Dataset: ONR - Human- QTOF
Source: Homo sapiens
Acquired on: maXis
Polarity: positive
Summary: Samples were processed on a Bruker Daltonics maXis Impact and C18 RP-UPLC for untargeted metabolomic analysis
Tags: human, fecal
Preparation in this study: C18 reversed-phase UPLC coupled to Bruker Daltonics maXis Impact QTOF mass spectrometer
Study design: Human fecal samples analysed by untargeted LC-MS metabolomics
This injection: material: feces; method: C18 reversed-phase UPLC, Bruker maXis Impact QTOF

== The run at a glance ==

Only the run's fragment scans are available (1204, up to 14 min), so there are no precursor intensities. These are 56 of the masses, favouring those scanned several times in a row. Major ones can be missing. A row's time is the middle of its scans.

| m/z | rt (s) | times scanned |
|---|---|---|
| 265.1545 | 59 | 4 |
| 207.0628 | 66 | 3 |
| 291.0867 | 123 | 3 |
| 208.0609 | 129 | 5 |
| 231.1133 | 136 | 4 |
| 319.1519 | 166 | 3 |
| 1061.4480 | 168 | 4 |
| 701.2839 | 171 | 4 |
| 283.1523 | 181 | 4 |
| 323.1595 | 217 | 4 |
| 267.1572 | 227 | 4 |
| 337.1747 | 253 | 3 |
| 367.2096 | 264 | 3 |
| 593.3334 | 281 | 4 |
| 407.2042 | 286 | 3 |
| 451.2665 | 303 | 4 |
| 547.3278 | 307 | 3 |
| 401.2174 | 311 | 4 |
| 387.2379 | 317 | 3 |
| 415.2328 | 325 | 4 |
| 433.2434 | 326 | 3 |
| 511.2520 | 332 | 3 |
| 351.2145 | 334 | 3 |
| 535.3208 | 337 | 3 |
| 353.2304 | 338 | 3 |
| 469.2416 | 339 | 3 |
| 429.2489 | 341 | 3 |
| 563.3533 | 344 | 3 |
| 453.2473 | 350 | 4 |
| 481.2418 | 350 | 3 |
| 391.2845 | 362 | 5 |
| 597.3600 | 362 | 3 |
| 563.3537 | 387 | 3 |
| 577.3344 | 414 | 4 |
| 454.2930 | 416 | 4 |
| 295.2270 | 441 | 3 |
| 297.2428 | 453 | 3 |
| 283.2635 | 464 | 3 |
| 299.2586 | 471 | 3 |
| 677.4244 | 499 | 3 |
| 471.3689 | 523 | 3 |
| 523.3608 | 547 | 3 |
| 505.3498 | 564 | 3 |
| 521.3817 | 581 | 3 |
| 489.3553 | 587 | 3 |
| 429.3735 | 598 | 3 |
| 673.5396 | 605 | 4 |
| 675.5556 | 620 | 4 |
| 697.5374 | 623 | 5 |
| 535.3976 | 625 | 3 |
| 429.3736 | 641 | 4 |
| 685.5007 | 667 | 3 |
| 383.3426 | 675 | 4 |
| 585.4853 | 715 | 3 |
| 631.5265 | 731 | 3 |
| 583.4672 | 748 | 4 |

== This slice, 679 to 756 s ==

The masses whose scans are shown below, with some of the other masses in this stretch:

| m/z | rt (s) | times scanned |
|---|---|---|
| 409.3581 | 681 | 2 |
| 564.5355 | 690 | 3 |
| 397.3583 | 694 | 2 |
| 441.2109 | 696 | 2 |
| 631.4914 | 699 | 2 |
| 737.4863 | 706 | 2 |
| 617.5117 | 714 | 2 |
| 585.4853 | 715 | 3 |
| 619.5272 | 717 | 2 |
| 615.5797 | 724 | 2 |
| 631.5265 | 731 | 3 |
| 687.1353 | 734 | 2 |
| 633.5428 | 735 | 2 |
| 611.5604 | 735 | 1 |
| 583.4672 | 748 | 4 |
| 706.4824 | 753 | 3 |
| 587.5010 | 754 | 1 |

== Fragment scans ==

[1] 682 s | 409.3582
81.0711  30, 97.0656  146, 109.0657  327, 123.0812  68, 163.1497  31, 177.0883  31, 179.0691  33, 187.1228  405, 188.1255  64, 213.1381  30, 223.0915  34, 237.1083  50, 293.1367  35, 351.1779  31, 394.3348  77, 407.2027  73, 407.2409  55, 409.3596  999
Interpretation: Small ions: 123.0812 C8H11O+, 109.0657 C7H9O+, 97.0656 C6H9O+.

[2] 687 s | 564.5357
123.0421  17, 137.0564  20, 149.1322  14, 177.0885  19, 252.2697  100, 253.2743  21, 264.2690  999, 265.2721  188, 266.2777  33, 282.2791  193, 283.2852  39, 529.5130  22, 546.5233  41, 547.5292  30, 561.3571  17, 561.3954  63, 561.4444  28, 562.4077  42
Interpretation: The fragments point to ceramide: Cer 18:1;O2/18:1, C36H69NO3, [M+H]+. Double-bond positions are not determined.
Fragment ions:
  m/z 546.5233 C36H68NO2+ (loss of H2O)
  m/z 282.2791 C18H36NO+
  m/z 264.2690 C18H34N+
  m/z 252.2697 C17H34N+

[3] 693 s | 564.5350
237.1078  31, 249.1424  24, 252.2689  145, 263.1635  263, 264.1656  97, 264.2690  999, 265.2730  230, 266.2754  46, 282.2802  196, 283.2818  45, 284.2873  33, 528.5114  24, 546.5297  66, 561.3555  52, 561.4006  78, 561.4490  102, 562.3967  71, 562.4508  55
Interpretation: Level 3: Cer 18:1;O2/18:1 | C36H69NO3 | [M+H]+.
Fragment ions:
  m/z 282.2802 C18H36NO+
  m/z 264.2690 C18H34N+
  m/z 252.2689 C17H34N+

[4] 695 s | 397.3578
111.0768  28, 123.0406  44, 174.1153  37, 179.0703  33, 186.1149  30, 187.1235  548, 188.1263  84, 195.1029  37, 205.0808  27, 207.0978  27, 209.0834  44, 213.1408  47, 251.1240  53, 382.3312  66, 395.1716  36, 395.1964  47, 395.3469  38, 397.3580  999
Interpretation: Formula candidates: C27H45N2+, score 0.21.

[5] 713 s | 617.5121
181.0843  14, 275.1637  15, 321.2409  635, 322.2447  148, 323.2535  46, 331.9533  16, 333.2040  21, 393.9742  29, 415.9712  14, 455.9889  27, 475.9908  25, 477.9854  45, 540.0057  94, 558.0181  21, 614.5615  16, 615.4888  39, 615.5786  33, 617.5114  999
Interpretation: C37H70NaO5+; most likely C37H70O5 as [M+Na]+. No structure assigned.
Fragment ions:
  m/z 617.5114 C37H70NaO5+ precursor
  m/z 321.2409 C18H34NaO3+

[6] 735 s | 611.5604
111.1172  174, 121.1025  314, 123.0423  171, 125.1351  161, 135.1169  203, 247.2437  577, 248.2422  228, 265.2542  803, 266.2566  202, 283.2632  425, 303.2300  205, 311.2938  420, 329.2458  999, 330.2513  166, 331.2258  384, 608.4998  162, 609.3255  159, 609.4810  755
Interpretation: Best ion formula, uncertain: C38H75O5+.

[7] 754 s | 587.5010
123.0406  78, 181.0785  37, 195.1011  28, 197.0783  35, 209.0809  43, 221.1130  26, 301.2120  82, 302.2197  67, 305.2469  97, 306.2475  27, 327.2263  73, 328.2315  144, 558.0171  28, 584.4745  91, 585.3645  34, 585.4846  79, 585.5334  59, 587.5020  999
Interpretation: Best ion formula, uncertain: C36H68NaO4+.

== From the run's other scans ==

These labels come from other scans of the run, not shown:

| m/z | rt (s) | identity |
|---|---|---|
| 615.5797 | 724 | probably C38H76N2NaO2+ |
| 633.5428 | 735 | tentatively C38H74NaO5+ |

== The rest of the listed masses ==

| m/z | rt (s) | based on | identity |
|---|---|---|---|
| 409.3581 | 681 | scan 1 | no label |
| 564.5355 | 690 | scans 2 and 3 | Cer 18:1;O2/18:1, C36H69NO3 [M+H]+ |
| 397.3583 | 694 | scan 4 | no label |
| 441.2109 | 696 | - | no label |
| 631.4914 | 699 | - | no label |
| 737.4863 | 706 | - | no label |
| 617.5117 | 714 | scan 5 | probably C37H70O5 [M+Na]+ |
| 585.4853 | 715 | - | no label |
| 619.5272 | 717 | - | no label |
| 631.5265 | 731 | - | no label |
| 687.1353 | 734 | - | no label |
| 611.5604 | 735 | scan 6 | tentatively C38H75O5+ |
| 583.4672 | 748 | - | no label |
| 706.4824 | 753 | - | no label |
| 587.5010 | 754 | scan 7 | tentatively C36H68NaO4+ |